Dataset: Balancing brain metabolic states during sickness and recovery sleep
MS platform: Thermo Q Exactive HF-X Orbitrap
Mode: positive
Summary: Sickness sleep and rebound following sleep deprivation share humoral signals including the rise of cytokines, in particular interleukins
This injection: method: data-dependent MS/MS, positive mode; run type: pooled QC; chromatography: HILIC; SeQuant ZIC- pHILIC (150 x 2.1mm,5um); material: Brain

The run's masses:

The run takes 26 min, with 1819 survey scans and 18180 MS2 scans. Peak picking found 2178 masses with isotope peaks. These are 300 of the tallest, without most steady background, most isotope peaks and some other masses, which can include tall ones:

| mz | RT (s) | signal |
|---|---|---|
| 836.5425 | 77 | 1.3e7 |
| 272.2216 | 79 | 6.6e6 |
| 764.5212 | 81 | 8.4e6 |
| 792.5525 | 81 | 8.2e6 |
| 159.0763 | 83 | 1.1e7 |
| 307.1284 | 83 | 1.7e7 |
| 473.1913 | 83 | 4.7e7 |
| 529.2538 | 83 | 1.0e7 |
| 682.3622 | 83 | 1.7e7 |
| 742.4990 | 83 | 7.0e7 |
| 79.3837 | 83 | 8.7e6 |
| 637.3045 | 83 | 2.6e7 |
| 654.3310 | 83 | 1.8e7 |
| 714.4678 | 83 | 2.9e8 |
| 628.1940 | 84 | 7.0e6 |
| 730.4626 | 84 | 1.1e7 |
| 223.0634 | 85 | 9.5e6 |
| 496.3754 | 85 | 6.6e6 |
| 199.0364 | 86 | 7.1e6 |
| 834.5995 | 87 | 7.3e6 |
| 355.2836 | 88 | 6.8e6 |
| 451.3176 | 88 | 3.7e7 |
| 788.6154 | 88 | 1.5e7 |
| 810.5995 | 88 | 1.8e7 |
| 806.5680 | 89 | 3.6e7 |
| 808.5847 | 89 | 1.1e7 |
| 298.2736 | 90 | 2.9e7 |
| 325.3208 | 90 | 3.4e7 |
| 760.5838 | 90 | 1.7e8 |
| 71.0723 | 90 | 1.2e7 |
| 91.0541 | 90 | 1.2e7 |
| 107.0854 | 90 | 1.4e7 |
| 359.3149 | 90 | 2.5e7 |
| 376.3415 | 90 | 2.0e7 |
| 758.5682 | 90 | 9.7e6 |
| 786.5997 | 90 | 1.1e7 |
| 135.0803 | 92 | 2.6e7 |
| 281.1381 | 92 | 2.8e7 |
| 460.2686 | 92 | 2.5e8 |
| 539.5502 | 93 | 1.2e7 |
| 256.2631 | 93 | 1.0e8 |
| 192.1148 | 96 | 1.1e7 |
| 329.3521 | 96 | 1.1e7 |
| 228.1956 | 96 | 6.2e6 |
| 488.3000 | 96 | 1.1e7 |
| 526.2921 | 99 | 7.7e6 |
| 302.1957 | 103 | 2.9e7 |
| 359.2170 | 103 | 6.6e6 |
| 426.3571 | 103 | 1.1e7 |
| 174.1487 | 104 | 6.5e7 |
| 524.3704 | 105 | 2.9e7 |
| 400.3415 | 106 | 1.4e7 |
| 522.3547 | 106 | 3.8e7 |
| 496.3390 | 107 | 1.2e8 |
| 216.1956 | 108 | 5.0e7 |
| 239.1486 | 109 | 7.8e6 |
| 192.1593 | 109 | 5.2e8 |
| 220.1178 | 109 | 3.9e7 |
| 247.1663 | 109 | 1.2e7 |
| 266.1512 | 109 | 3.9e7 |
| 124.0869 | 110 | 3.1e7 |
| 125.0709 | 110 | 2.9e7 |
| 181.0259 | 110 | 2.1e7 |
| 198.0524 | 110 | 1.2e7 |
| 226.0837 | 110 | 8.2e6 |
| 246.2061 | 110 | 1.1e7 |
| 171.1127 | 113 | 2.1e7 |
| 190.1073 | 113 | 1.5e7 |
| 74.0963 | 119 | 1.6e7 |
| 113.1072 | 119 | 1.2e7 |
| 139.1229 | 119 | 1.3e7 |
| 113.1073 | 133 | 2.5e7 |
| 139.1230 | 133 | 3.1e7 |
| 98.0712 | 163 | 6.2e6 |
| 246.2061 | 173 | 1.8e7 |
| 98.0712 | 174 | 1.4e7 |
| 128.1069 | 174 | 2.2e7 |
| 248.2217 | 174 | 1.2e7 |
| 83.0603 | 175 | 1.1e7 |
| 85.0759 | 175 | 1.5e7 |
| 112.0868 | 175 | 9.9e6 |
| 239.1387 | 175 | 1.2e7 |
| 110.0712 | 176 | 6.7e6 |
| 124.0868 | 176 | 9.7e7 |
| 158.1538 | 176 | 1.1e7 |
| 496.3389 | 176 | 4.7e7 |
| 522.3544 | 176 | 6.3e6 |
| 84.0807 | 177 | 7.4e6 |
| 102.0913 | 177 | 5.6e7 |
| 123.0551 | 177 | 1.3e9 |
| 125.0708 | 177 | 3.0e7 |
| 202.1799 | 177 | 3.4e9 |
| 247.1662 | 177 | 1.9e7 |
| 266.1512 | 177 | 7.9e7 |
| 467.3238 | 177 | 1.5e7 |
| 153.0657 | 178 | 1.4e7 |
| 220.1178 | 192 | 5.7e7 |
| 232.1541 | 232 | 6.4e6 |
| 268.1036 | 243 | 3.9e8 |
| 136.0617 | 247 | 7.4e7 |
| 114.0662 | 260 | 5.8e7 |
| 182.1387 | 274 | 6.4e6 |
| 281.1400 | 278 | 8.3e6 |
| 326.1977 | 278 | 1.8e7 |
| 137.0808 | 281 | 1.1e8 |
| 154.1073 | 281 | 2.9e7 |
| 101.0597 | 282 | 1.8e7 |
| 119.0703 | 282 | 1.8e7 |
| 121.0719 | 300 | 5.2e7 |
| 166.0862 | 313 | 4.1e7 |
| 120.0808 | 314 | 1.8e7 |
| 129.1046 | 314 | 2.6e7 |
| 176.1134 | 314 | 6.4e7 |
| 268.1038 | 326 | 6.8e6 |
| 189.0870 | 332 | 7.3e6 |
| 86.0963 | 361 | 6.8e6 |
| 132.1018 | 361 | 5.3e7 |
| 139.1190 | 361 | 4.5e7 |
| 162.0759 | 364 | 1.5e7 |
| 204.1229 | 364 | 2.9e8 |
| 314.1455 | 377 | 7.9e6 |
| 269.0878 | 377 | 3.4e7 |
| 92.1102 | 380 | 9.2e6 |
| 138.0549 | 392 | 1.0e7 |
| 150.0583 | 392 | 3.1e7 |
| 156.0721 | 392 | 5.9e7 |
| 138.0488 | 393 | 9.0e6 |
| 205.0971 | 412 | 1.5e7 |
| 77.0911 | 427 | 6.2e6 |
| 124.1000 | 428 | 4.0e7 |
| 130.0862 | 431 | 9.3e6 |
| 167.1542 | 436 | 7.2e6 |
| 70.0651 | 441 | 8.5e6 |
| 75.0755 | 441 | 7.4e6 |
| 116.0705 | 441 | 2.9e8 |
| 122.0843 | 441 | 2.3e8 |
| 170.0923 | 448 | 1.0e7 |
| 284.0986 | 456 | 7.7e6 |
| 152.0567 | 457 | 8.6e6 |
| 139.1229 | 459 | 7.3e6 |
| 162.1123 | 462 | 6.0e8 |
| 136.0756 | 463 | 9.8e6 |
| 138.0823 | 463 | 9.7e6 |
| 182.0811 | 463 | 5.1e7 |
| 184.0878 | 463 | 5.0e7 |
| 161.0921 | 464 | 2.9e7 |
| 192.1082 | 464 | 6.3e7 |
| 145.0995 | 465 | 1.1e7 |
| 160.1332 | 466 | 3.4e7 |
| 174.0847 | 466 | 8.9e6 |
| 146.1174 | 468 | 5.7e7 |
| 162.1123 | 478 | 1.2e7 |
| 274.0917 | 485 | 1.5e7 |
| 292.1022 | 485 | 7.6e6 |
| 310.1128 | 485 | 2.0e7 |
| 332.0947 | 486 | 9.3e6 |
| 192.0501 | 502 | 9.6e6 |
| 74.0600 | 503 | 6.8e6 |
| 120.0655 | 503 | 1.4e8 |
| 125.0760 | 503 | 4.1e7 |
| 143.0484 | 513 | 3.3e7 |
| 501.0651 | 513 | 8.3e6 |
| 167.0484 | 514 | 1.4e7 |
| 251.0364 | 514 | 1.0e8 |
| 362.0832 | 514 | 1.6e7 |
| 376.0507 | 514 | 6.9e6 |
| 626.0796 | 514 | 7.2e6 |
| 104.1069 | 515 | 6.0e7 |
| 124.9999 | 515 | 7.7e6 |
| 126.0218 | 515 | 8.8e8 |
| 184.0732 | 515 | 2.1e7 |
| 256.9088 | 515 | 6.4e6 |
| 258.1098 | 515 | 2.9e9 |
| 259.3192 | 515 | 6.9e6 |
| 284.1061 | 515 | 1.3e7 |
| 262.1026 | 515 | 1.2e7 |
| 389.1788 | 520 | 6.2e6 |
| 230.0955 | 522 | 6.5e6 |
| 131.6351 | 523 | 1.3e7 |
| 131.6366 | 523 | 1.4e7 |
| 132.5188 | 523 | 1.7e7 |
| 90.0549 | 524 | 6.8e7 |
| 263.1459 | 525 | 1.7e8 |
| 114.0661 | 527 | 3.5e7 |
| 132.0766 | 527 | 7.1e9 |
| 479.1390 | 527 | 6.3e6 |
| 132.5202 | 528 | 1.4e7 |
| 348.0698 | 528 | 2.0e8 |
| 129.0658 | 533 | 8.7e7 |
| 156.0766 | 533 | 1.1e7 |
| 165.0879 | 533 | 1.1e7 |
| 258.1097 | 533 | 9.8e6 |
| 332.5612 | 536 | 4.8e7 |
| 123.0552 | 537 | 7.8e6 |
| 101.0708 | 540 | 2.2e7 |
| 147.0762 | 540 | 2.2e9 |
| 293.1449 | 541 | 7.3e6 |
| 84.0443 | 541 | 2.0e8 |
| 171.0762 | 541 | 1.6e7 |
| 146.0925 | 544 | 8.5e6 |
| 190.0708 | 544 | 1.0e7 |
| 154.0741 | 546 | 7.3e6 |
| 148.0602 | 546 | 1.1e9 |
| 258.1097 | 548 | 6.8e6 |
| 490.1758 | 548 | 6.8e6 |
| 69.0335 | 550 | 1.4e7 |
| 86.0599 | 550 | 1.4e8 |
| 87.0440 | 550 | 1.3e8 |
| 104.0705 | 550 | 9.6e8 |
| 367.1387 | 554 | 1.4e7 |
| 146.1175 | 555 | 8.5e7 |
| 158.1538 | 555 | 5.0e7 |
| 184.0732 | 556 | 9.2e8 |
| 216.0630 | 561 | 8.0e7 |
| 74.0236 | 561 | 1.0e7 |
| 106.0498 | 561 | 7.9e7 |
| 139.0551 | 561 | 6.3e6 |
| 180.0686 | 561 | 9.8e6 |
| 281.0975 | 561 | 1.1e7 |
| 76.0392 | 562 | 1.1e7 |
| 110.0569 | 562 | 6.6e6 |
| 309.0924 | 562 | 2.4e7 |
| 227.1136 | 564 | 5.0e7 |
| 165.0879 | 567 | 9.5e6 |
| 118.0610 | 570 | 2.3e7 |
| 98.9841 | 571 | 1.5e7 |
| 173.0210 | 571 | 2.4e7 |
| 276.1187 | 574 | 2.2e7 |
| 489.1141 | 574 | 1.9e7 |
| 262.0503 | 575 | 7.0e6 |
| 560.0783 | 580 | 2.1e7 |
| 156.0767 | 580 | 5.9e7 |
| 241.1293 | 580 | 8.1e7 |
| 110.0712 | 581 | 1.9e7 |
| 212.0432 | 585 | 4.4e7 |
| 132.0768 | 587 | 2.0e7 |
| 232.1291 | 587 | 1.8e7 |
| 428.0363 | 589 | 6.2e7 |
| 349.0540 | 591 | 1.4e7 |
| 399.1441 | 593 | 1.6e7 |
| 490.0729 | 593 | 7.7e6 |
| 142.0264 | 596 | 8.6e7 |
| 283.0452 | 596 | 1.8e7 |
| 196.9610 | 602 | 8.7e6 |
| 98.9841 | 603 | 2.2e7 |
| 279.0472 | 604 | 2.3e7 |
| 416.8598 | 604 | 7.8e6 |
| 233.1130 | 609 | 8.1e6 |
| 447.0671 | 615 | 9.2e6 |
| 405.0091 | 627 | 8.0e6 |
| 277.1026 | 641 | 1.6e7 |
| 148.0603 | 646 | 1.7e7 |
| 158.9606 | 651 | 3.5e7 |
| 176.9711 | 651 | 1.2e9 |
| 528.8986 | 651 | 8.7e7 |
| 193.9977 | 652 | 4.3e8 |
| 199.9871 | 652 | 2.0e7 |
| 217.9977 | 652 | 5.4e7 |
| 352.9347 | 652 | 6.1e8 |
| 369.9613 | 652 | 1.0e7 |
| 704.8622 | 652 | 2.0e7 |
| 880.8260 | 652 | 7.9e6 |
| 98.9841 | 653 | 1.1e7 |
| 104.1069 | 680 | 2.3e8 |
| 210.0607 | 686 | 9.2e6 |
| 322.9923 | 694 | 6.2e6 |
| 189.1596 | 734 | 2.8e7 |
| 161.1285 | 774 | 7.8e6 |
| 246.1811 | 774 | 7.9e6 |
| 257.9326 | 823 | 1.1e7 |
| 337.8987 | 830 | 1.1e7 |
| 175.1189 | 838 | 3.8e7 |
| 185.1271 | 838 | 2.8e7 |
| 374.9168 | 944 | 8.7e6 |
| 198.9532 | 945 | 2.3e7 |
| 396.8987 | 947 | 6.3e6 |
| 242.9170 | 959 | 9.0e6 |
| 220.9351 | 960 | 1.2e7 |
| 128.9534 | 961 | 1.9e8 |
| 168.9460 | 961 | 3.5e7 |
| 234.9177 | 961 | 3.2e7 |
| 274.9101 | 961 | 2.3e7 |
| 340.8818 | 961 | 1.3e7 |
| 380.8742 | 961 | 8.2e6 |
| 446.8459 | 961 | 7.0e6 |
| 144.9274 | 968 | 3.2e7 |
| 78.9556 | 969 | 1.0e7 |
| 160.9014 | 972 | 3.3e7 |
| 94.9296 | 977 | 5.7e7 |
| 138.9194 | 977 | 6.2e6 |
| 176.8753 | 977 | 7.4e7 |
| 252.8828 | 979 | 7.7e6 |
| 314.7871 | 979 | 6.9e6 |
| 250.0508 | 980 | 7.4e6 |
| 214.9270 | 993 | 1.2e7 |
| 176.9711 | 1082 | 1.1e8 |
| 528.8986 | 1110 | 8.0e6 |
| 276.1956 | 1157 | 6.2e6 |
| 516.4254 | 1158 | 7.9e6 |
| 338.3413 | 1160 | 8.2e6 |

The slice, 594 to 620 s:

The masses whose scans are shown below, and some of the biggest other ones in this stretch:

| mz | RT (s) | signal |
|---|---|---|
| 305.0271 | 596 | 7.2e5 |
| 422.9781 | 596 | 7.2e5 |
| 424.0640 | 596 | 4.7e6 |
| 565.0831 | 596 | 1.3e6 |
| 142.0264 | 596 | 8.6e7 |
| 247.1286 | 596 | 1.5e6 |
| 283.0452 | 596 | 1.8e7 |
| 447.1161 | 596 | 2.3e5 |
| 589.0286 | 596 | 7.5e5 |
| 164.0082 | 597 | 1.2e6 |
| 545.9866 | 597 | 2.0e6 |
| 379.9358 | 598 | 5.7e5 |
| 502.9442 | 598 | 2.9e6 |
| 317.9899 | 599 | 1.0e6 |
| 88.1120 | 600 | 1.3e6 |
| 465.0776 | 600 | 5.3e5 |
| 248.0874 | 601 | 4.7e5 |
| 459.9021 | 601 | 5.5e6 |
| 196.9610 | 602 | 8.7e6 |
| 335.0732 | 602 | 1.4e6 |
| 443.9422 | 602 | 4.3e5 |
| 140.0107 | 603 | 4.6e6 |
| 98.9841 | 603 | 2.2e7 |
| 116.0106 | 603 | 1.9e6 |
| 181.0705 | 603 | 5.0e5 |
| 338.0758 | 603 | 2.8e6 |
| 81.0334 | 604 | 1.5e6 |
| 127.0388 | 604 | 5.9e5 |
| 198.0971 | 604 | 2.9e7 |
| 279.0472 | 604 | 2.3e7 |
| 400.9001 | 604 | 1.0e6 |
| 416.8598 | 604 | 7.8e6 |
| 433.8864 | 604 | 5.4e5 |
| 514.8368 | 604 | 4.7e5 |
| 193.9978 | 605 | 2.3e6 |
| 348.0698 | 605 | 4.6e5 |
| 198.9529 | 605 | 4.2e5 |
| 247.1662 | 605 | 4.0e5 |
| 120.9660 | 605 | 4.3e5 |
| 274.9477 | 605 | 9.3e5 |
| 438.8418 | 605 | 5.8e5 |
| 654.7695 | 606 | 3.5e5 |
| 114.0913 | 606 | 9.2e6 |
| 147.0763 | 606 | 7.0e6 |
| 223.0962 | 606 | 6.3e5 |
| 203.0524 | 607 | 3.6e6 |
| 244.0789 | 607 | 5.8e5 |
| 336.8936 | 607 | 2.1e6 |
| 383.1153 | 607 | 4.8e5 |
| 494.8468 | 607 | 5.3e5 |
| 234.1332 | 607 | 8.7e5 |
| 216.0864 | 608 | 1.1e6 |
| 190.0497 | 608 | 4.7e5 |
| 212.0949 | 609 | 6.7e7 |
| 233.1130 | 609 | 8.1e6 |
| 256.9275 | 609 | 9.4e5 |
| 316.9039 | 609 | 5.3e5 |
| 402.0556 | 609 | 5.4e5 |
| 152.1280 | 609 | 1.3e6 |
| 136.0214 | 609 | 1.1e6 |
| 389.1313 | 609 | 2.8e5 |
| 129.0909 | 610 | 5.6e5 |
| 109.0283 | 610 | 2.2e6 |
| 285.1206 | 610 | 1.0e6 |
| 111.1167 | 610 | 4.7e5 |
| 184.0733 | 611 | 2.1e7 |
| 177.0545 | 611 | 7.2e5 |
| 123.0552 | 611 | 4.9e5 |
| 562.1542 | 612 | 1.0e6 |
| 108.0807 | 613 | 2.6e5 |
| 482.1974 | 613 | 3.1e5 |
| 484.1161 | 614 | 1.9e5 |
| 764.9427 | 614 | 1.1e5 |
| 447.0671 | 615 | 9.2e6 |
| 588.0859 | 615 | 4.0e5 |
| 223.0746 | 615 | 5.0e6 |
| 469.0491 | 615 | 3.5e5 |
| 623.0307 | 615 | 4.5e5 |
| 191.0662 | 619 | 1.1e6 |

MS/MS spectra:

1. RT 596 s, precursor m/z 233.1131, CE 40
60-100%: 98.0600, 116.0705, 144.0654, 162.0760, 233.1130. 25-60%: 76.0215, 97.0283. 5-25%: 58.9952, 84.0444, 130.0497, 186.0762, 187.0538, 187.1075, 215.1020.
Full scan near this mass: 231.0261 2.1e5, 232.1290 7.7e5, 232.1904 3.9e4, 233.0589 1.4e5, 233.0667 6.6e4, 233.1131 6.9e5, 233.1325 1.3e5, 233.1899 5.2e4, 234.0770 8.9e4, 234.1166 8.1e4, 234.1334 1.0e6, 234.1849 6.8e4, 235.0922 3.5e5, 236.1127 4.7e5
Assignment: C9H17N2O5+; most likely C9H16N2O5 as [M+H]+. No structure assigned. Confidence 0.99.
Possible structures for C9H16N2O5 [M+H]+ (probability): 0.13 2-(3-aminopropanoylamino)hexanedioic acid, NCCC(=O)NC(CCCC(=O)O)C(=O)O; 0.87 not listed
Peak assignments: 84.0444: C4H6NO+ loss of C5H11NO4; 97.0283: C5H5O2+ loss of C4H12N2O3; 98.0600: C5H8NO+ loss of C4H9NO4; 116.0705: C5H10NO2+ loss of C4H7NO3; 130.0497: C5H8NO3+ loss of C4H9NO2; 144.0654: C6H10NO3+ loss of C3H7NO2; 162.0760: C6H12NO4+ loss of C3H5NO; 186.0762: C8H12NO4+ loss of CH5NO; 187.1075: C8H15N2O3+ loss of CH2O2; 215.1020: C9H15N2O4+ loss of H2O; 233.1130: C9H17N2O5+ (precursor)

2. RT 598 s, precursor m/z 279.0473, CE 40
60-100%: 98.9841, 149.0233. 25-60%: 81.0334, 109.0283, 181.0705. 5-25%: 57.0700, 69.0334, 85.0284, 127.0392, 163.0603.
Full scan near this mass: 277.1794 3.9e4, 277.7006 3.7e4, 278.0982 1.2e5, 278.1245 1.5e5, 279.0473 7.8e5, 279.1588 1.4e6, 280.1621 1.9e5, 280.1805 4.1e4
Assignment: C6H16O10P+; most likely C6H15O10P as [M+H]+. No structure assigned. Confidence 0.83. The spectrum may be mixed.
Possible structures for C6H15O10P [M+H]+ (probability): 0.15 O=P(O)(O)OC(O)C(O)C(O)C(O)C(O)CO; 0.11 O=P(O)(O)OCC(O)C(O)C(O)C(O)C(O)O (in silico); 0.74 not listed
Peak assignments: 57.0700: C4H9+; 69.0334: C4H5O+; 81.0334: C5H5O+; 85.0284: C4H5O2+; 98.9841: H4O4P+ loss of C6H12O6; 109.0283: C6H5O2+; 127.0392: C6H7O3+; 181.0705: C6H13O6+ loss of H3PO4

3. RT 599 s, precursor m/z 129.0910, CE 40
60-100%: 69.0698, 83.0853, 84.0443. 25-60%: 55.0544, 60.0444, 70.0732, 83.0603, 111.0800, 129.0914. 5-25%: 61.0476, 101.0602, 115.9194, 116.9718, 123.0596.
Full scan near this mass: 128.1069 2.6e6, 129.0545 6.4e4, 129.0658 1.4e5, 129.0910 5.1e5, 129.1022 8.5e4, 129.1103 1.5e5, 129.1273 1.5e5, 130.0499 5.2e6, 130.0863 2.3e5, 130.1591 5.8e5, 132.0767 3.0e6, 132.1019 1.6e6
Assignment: C7H13O2+; most likely C7H12O2 as [M+H]+. No structure assigned. The spectrum may be mixed.

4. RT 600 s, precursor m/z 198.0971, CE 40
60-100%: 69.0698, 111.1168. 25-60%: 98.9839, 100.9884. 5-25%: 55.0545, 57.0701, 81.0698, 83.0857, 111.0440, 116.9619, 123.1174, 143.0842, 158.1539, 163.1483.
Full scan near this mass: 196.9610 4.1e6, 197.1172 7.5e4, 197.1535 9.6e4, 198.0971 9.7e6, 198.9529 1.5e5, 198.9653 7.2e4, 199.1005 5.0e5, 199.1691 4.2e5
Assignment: Best ion formula, uncertain: C6H16NO6+.

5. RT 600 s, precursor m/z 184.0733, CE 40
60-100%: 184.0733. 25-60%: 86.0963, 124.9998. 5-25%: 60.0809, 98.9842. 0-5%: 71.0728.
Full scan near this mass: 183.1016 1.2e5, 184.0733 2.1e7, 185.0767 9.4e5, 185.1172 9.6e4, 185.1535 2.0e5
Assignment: Ion formula C5H15NO4P+; adduct and structure open. Confidence 1.00.
Peak assignments: 60.0809: C3H10N+ loss of C2H5O4P; 86.0963: C5H12N+ loss of H3PO4; 98.9842: H4O4P+ loss of C5H11N; 124.9998: C2H6O4P+ loss of C3H9N; 184.0733: C5H15NO4P+ (precursor)

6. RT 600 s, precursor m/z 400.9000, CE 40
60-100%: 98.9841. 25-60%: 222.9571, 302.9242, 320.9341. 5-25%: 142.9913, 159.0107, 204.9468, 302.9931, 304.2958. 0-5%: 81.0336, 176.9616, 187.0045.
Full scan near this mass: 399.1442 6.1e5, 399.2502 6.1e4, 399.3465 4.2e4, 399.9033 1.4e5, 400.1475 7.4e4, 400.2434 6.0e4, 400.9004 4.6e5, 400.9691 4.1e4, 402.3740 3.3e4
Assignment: Likely inorganic or metal-containing ion. Confidence 0.80.

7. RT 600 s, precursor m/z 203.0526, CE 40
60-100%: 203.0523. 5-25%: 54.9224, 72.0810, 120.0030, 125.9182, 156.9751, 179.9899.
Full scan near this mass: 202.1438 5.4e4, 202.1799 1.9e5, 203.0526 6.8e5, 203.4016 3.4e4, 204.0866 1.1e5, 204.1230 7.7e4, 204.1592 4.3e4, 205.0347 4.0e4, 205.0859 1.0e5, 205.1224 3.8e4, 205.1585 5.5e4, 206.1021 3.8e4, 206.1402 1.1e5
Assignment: Appears at about the same time as scan 4, and the two masses fit one molecule, C6H12O6, as [M+NH4]+ there and [M+Na]+ here. That would make the ion C6H12NaO6+.

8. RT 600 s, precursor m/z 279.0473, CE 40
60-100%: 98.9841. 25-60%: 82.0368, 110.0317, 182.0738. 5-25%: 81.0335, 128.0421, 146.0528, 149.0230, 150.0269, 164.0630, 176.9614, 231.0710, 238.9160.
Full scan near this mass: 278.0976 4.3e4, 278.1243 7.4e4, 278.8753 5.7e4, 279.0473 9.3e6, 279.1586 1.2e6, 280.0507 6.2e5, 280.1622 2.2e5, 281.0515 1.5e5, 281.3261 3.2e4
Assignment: Ion formula C6H16O10P+; adduct and structure open. This scan alone may not settle the call. Much of the strong signal is not assigned to this ion.

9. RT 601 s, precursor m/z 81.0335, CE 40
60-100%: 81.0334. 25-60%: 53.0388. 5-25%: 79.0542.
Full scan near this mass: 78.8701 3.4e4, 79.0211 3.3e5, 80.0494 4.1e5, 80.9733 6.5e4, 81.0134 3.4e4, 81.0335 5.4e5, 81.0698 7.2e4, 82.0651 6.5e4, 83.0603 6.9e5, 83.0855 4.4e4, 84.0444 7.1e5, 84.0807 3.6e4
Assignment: Best ion formula, uncertain: C5H5O+. Confidence 0.83.
Possible structures (probability): 0.07 cyclopent-2-yn-1-one, O=C1C#CCC1 as [M+H]+; 0.04 Furfuryl alcohol, OCc1ccco1 as [M+H-H2O]+; 0.89 not listed
Peak assignments: 53.0388: C4H5+ loss of CO; 81.0334: C5H5O+ (precursor)

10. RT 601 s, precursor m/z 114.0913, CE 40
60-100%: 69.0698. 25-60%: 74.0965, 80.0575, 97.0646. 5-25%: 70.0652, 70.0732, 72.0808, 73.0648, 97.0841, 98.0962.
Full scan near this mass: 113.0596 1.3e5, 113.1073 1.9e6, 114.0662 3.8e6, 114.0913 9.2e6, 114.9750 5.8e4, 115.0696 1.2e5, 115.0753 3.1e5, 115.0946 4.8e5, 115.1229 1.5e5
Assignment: Ion formula C6H12NO+; adduct and structure open. Confidence 1.00.
Peak assignments: 69.0698: C5H9+ loss of CH3NO; 70.0652: C4H8N+ loss of C2H4O; 72.0808: C4H10N+ loss of C2H2O; 73.0648: C4H9O+ loss of C2H3N; 97.0646: C6H9O+ loss of NH3

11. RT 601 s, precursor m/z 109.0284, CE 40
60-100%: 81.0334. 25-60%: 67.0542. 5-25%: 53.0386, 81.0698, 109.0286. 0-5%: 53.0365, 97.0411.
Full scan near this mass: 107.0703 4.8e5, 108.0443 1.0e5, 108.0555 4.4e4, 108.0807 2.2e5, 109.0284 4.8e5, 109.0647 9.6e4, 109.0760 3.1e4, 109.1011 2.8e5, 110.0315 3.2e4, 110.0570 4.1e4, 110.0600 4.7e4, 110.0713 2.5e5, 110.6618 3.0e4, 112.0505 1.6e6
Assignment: Ion formula C6H5O2+; adduct and structure open. Confidence 1.00.
Possible structures (probability): 0.41 5-Hydroxymethyl-2-furancarboxaldehyde, O=Cc1ccc(CO)o1 as [M+H-H2O]+; 0.04 1,4-benzoquinone, O=C1C=CC(=O)C=C1 as [M+H]+; 0.55 not listed
Peak assignments: 53.0386: C4H5+ loss of C2O2; 81.0334: C5H5O+ loss of CO; 109.0286: C6H5O2+ (precursor)

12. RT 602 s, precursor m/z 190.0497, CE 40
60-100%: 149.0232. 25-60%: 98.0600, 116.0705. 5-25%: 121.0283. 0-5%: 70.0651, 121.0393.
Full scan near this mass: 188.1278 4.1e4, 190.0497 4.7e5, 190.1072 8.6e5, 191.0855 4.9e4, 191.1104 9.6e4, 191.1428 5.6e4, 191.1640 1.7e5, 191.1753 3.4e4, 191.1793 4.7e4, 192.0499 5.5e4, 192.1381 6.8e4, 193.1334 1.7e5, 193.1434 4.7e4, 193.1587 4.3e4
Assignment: Best ion formula, uncertain: C10H8NO3+. Confidence 0.86. The spectrum may be mixed.
Peak assignments: 121.0283: C7H5O2+ loss of C3H3NO; 149.0232: C8H5O3+ loss of C2H3N

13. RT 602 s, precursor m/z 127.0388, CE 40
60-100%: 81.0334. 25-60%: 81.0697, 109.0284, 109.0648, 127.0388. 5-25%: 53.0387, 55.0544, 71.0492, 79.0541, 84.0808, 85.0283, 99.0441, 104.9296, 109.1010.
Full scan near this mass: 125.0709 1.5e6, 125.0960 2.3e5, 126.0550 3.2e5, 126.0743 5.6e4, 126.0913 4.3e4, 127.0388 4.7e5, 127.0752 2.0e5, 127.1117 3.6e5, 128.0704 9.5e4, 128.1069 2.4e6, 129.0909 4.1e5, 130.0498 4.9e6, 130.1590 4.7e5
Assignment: Ion formula C6H7O3+; adduct and structure open. Confidence 1.00.
Peak assignments: 53.0387: C4H5+ loss of C2H2O3; 55.0544: C4H7+ loss of C2O3; 71.0492: C4H7O+ loss of C2O2; 81.0334: C5H5O+ loss of CH2O2; 85.0283: C4H5O2+ loss of C2H2O; 99.0441: C5H7O2+ loss of CO; 109.0284: C6H5O2+ loss of H2O; 127.0388: C6H7O3+ (precursor)

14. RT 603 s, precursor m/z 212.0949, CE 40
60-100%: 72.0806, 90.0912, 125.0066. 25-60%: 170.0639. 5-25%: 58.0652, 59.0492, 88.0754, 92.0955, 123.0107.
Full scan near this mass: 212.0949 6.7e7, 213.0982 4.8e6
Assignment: C7H18NO4S+; most likely C7H17NO4S as [M+H]+. No structure assigned. Confidence 0.74. Likely class: Organic sulfonic acids and derivatives.
Possible structures for C7H17NO4S [M+H]+ (probability): 0.34 C[N+](C)(CCO)CCCS(=O)(=O)[O-]; 0.04 CCN(CCO)CCCS(=O)(=O)O (in silico); 0.62 not listed
Peak assignments: 58.0652: C3H8N+ loss of C4H10O4S; 59.0492: C3H7O+ loss of C4H11NO3S; 72.0806: C4H10N+ loss of C3H8O4S; 88.0754: C4H10NO+ loss of C3H8O3S; 90.0912: C4H12NO+ loss of C3H6O3S; 123.0107: C3H7O3S+ loss of C4H11NO

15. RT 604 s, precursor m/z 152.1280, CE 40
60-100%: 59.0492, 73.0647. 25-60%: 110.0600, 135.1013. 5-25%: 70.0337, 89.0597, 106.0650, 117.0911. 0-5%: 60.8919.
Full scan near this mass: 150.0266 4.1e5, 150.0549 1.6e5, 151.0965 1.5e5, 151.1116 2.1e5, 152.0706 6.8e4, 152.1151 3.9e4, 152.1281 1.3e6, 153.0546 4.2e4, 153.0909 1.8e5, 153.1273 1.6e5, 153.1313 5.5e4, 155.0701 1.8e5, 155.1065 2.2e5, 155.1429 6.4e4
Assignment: C6H18NO3+; most likely C6H14O3 as [M+NH4]+. No structure assigned. Confidence 0.97. Likely class: Organooxygen compounds.
Possible structures for C6H14O3 [M+NH4]+ (probability): 0.42 2-(2-Ethoxyethoxy)ethanol, CCOCCOCCO; 0.58 not listed
Peak assignments: 59.0492: C3H7O+; 73.0647: C4H9O+; 89.0597: C4H9O2+; 117.0911: C6H13O2+ loss of H2O + NH3; 135.1013: C6H15O3+ loss of NH3

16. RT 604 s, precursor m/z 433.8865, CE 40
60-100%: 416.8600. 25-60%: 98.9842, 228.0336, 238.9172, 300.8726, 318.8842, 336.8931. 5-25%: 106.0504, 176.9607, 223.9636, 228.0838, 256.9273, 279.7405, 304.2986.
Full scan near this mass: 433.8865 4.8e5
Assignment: Likely inorganic or metal-containing ion. Confidence 0.80.

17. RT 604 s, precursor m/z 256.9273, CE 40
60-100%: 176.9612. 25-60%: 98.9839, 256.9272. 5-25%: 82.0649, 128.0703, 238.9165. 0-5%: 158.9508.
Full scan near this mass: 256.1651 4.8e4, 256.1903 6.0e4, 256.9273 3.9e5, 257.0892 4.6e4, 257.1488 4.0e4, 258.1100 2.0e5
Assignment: Likely inorganic or metal-containing ion. Confidence 0.80.

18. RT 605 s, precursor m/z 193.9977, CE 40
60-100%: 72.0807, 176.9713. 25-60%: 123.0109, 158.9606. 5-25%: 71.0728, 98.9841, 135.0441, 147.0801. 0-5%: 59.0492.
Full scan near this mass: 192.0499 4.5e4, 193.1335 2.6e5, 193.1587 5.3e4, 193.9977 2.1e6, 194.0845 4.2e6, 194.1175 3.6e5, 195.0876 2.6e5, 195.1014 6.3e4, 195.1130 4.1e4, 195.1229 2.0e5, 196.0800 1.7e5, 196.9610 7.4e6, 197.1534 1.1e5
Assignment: CH10NO6P2+; most likely CH6O6P2 as [M+NH4]+. No structure assigned. The spectrum may be mixed.

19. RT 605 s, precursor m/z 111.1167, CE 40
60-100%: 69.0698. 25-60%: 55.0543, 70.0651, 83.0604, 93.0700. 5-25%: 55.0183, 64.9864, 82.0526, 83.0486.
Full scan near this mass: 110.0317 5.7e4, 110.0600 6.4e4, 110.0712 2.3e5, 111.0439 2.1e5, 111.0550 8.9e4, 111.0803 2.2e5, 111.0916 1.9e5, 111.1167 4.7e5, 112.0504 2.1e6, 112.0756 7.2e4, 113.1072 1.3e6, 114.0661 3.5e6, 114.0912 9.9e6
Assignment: Neutral losses: C3H6 to 69.0698, C4H8 to 55.0543. Small ions: 69.0698 C5H9+, 55.0543 C4H7+. The spectrum may be mixed.

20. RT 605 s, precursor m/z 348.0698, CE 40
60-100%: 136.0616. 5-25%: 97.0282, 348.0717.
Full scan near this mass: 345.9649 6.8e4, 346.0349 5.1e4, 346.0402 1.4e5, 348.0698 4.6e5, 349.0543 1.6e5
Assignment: [M+H]+ of C10H14N5O7P; a weak lead is adenosine 5'-monophosphate, Nc1ncnc2c1ncn2C1OC(COP(=O)(O)O)C(O)C1O or something close to it. Confidence 0.60.
Possible structures (probability): 0.41 adenosine 5'-monophosphate, Nc1ncnc2c1ncn2C1OC(COP(=O)(O)O)C(O)C1O as [M+H]+; 0.22 2'-Adenylic acid, Nc1ncnc2c1ncn2C1OC(CO)C(O)C1OP(=O)(O)O as [M+H]+; 0.05 3'-AMP, Nc1ncnc2c1ncn2C1OC(CO)C(OP(=O)(O)O)C1O as [M+H]+; 0.04 Alpha-adenosine monophosphate, Nc1ncnc2ncn(C3OC(COP(=O)(O)O)C(O)C3O)c12 as [M+H]+; 0.03 Nc1ncnc2c1ncn2C1OC(CO)C(O[P+](O)(O)O)C1O as [M]+; 0.25 not listed
Peak assignments: 97.0282: C5H5O2+; 136.0616: C5H6N5+; 348.0717: C10H15N5O7P+ (precursor)

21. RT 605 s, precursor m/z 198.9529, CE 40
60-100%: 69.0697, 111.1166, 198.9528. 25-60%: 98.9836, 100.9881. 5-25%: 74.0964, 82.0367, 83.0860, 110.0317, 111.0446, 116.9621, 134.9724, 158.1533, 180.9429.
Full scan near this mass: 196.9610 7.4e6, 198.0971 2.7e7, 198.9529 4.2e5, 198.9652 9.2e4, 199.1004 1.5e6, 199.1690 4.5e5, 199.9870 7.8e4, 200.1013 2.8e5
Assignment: Ion formula CH6NaO6P2+; adduct and structure open. This ion alone may not settle the call. Much of the strong signal is not assigned to this ion. The spectrum may be mixed.

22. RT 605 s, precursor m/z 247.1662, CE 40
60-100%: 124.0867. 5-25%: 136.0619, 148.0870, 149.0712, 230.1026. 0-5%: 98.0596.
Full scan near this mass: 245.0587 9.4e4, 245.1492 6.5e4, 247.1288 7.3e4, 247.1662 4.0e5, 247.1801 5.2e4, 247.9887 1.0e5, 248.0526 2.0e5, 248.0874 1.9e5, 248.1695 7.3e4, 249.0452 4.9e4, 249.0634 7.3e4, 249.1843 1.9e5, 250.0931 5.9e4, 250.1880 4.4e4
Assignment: Ion formula C12H19N6+; adduct and structure open. Confidence 0.94.
Peak assignments: 124.0867: C6H10N3+ loss of C6H9N3; 136.0619: C5H6N5+ loss of C7H13N; 148.0870: C8H10N3+ loss of C4H9N3

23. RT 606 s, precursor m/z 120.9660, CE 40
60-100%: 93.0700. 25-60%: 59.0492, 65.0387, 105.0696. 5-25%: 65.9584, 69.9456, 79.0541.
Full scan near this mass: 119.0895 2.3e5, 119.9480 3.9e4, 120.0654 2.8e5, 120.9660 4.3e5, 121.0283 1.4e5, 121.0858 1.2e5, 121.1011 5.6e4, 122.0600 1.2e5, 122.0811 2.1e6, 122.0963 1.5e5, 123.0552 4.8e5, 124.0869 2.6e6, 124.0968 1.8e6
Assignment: Unassigned.

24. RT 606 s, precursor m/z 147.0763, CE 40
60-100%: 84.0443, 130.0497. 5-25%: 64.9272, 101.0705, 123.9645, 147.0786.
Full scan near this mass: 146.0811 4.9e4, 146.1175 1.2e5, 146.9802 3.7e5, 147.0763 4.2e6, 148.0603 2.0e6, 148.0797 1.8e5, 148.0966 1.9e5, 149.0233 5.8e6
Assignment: Likely Glutamine, NC(=O)CCC(N)C(=O)O (C5H10N2O3, [M+H]+). Confidence 0.71. Likely class: Carboxylic acids and derivatives.
Possible structures for C5H10N2O3 [M+H]+ (probability): 0.71 Glutamine, NC(=O)CCC(N)C(=O)O; 0.29 not listed
Peak assignments: 84.0443: C4H6NO+ loss of CH5NO2; 101.0705: C4H9N2O+ loss of CH2O2; 130.0497: C5H8NO3+ loss of NH3

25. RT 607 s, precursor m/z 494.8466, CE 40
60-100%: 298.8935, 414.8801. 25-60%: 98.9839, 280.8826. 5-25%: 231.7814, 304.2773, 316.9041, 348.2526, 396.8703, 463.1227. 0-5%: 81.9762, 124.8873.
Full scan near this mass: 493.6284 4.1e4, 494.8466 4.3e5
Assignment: Neutral losses: HPO3 to 414.8801, H3PO4 to 396.8703.

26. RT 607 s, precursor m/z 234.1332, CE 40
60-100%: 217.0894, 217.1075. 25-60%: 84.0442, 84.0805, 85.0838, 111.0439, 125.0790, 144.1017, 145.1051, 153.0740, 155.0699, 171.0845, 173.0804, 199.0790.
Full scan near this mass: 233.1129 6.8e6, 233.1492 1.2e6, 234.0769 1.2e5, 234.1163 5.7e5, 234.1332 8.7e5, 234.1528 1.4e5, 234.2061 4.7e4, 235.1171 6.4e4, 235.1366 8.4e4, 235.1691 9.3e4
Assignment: Best ion formula, uncertain: C10H20NO5+. The spectrum may be mixed.

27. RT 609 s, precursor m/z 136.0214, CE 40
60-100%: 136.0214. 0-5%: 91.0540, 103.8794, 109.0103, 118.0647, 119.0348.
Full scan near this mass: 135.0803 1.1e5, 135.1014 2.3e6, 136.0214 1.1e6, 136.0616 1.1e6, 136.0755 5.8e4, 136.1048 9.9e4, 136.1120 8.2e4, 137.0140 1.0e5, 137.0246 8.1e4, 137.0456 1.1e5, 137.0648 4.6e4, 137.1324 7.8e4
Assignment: Best ion formula, uncertain: C7H6NS+. This scan alone may not settle the call. The spectrum may be mixed.

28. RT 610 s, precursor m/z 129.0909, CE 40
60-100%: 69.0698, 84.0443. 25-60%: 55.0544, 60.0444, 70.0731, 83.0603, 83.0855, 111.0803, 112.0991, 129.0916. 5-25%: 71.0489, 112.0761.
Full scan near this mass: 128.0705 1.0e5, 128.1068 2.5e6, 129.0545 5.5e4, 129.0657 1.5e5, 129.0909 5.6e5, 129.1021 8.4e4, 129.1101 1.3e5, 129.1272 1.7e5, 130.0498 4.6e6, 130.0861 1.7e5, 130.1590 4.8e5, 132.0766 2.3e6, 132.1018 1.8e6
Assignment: C7H13O2+; most likely C7H12O2 as [M+H]+. No structure assigned. The spectrum may be mixed.

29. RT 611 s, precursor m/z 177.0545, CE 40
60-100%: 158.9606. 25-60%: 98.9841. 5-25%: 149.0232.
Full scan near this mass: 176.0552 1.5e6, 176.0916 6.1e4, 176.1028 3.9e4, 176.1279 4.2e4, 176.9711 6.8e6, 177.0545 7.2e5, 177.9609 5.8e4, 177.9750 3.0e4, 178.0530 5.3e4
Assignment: Probably not a sample metabolite as such: calcium adduct ion, CaC4H13N2O3+. Confidence 0.64. The spectrum may be mixed.

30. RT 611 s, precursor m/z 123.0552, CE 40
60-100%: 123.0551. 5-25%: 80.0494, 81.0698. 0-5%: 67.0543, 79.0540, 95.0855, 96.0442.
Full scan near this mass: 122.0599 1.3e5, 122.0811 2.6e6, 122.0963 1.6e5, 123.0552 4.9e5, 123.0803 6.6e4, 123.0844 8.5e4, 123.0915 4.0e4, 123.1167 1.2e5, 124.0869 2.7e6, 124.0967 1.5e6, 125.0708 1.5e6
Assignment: Tentatively Nicotinamide, NC(=O)c1cccnc1 (C6H6N2O, [M+H]+). Confidence 0.61. Likely class: Pyridines and derivatives.
Possible structures for C6H6N2O [M+H]+ (probability): 0.61 Nicotinamide, NC(=O)c1cccnc1; 0.39 not listed
Peak assignments: 67.0543: C5H7+ loss of CN2O; 80.0494: C5H6N+ loss of HNCO; 96.0442: C5H6NO+ loss of HCN; 123.0551: C6H7N2O+ (precursor)

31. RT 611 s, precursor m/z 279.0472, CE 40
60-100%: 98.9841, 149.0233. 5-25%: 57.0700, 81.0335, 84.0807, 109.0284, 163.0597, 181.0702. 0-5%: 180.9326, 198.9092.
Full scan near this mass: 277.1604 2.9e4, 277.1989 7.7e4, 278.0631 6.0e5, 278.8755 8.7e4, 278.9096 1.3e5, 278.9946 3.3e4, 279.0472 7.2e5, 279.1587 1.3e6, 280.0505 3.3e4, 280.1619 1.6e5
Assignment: C6H16O10P+; most likely C6H15O10P as [M+H]+. No structure assigned. This scan alone may not settle the call. Confidence 0.79. The spectrum may be mixed.
Possible structures for C6H15O10P [M+H]+ (probability): 0.13 O=P(O)(O)OC(O)C(O)C(O)C(O)C(O)CO; 0.09 O=P(O)(O)OCC(O)C(O)C(O)C(O)C(O)O (in silico); 0.78 not listed
Peak assignments: 57.0700: C4H9+; 81.0335: C5H5O+; 98.9841: H4O4P+ loss of C6H12O6; 109.0284: C6H5O2+; 181.0702: C6H13O6+ loss of H3PO4

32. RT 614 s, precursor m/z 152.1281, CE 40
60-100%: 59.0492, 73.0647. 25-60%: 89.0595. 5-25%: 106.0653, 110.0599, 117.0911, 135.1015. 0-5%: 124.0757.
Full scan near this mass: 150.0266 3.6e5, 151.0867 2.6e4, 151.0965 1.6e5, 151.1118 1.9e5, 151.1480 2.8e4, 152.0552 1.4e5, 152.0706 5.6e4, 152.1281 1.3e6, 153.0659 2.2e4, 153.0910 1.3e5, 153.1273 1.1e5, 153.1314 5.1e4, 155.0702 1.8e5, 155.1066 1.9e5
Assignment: C6H18NO3+; most likely C6H14O3 as [M+NH4]+. No structure assigned. Confidence 0.99.
Possible structures for C6H14O3 [M+NH4]+ (probability): 0.43 2-(2-Ethoxyethoxy)ethanol, CCOCCOCCO; 0.57 not listed
Peak assignments: 59.0492: C3H7O+; 73.0647: C4H9O+; 89.0595: C4H9O2+; 117.0911: C6H13O2+ loss of H2O + NH3; 135.1015: C6H15O3+ loss of NH3

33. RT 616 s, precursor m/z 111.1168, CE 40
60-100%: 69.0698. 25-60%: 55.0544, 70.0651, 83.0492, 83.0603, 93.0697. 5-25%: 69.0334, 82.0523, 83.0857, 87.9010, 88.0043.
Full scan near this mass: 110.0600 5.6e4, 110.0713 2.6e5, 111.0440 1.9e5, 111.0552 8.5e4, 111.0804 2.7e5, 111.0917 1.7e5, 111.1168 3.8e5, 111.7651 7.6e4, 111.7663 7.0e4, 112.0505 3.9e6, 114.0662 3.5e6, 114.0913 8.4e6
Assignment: Neutral losses: C3H6 to 69.0698, C4H8 to 55.0544. Small ions: 83.0857 C6H11+, 69.0698 C5H9+, 55.0544 C4H7+. The spectrum may be mixed.

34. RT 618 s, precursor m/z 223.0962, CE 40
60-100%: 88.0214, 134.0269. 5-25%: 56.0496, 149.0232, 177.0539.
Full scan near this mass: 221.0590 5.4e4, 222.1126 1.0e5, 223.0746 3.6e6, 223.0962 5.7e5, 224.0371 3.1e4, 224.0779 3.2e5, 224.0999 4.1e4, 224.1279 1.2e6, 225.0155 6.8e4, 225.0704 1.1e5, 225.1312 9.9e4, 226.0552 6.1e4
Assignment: Ion formula C12H15O4+; adduct and structure open. This scan alone may not settle the call. Much of the strong signal is not assigned to this ion. The spectrum may be mixed.

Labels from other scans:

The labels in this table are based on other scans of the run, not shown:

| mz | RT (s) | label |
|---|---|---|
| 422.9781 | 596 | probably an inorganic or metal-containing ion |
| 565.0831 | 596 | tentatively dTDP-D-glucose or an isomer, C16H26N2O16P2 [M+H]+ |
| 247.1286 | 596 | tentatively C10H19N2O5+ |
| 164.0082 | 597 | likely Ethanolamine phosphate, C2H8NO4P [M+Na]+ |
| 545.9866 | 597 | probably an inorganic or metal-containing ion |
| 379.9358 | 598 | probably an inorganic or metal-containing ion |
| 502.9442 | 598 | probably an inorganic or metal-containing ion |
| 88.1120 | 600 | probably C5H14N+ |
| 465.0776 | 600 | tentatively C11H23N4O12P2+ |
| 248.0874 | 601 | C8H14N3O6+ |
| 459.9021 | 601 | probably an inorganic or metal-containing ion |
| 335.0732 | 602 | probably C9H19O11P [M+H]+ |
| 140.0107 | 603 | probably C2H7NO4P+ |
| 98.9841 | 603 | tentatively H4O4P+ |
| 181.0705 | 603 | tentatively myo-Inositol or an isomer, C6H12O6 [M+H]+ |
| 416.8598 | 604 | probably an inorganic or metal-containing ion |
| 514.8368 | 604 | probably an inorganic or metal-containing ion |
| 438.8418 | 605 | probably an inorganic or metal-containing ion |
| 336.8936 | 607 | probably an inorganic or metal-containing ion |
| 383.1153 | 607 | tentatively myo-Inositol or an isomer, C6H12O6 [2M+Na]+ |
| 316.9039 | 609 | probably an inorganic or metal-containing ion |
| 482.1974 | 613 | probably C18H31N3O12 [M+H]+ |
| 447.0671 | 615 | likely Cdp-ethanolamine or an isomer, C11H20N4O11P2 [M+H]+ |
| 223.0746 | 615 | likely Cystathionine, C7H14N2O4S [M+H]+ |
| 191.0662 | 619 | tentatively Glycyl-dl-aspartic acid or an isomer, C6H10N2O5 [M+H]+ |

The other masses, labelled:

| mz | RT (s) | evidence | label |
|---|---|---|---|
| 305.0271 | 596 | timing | probably [2M+Na]+ of the molecule that gives 164.0082 (likely Ethanolamine phosphate) |
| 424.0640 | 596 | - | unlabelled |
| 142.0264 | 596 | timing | probably [M+H]+ of the molecule that gives 164.0082 (likely Ethanolamine phosphate) |
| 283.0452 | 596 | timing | probably [2M+H]+ of the molecule that gives 164.0082 (likely Ethanolamine phosphate) |
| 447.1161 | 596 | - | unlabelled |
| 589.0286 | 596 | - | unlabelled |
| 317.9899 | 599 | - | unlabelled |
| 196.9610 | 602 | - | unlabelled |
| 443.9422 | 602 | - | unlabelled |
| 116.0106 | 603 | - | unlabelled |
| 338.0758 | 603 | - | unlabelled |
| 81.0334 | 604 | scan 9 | tentatively C5H5O+ |
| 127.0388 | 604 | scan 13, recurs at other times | C6H7O3+ (perhaps background, or a peak's tail) |
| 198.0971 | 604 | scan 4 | tentatively C6H16NO6+ |
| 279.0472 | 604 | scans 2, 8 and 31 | probably C6H15O10P [M+H]+ (the spectrum may be mixed) |
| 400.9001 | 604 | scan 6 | probably an inorganic or metal-containing ion |
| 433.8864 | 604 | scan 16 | probably an inorganic or metal-containing ion |
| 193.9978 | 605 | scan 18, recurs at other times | probably CH6O6P2 [M+NH4]+ (the spectrum may be mixed) (perhaps background, or a peak's tail) |
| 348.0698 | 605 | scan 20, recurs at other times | tentatively adenosine 5'-monophosphate or an isomer, C10H14N5O7P [M+H]+ (perhaps background, or a peak's tail) |
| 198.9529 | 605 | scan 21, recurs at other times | probably CH6NaO6P2+ (the spectrum may be mixed) (perhaps background, or a peak's tail) |
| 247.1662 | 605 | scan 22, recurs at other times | C12H19N6+ (perhaps background, or a peak's tail) |
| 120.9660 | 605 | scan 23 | unlabelled |
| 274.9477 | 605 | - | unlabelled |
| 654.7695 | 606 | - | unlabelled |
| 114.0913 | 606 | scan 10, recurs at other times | C6H12NO+ (perhaps background, or a peak's tail) |
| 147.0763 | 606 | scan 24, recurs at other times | likely Glutamine, C5H10N2O3 [M+H]+ (perhaps background, or a peak's tail) |
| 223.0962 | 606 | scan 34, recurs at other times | probably C12H15O4+ (the spectrum may be mixed) (perhaps background, or a peak's tail) |
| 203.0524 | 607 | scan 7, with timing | probably [M+Na]+ of the molecule that gives 383.1153 (tentatively myo-Inositol or an isomer) |
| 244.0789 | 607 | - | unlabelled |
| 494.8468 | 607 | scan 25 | unlabelled |
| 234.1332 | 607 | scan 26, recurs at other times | tentatively C10H20NO5+ (the spectrum may be mixed) (perhaps background, or a peak's tail) |
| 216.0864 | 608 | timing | probably [M+H-NH3]+ of the molecule that gives 233.1130 (C9H16N2O5) |
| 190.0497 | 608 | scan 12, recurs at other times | tentatively C10H8NO3+ (the spectrum may be mixed) (perhaps background, or a peak's tail) |
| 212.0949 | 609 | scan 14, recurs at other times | probably C7H17NO4S [M+H]+ (perhaps background, or a peak's tail) |
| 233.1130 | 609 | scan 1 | probably C9H16N2O5 [M+H]+ |
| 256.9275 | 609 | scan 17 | probably an inorganic or metal-containing ion |
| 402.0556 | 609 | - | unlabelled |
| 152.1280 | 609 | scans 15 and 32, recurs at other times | probably C6H14O3 [M+NH4]+ (perhaps background, or a peak's tail) |
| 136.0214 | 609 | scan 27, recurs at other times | tentatively C7H6NS+ (the spectrum may be mixed) (perhaps background, or a peak's tail) |
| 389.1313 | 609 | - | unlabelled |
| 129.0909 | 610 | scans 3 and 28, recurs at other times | probably C7H12O2 [M+H]+ (the spectrum may be mixed) (perhaps background, or a peak's tail) |
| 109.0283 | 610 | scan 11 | C6H5O2+ |
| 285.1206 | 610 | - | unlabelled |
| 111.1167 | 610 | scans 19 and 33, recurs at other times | unlabelled (perhaps background, or a peak's tail) |
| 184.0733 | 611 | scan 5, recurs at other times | C5H15NO4P+ (perhaps background, or a peak's tail) |
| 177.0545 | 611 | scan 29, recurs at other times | probably a calcium adduct ion (perhaps background, or a peak's tail) |
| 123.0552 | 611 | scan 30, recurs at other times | tentatively Nicotinamide, C6H6N2O [M+H]+ (perhaps background, or a peak's tail) |
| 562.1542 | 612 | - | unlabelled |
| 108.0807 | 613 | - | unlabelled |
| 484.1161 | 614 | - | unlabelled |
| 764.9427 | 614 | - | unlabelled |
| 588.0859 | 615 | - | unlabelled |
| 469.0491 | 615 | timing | probably [M+Na]+ of the molecule that gives 447.0671 (likely Cdp-ethanolamine or an isomer) |
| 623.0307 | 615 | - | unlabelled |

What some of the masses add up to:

- At 597 s, 4 masses probably come from one molecule, likely Ethanolamine phosphate (C2H8NO4P): 164.0082 [M+Na]+, 142.0264 [M+H]+, 283.0452 [2M+H]+ and 305.0271 [2M+Na]+.
- At 607 s, 2 masses probably come from one molecule, tentatively myo-Inositol or an isomer (C6H12O6): 383.1153 [2M+Na]+ and 203.0524 [M+Na]+.
- At 609 s, 2 masses probably come from one molecule, C9H16N2O5: 233.1130 [M+H]+ and 216.0864 [M+H-NH3]+.
- At 615 s, 2 masses probably come from one molecule, likely Cdp-ethanolamine or an isomer (C11H20N4O11P2): 447.0671 [M+H]+ and 469.0491 [M+Na]+.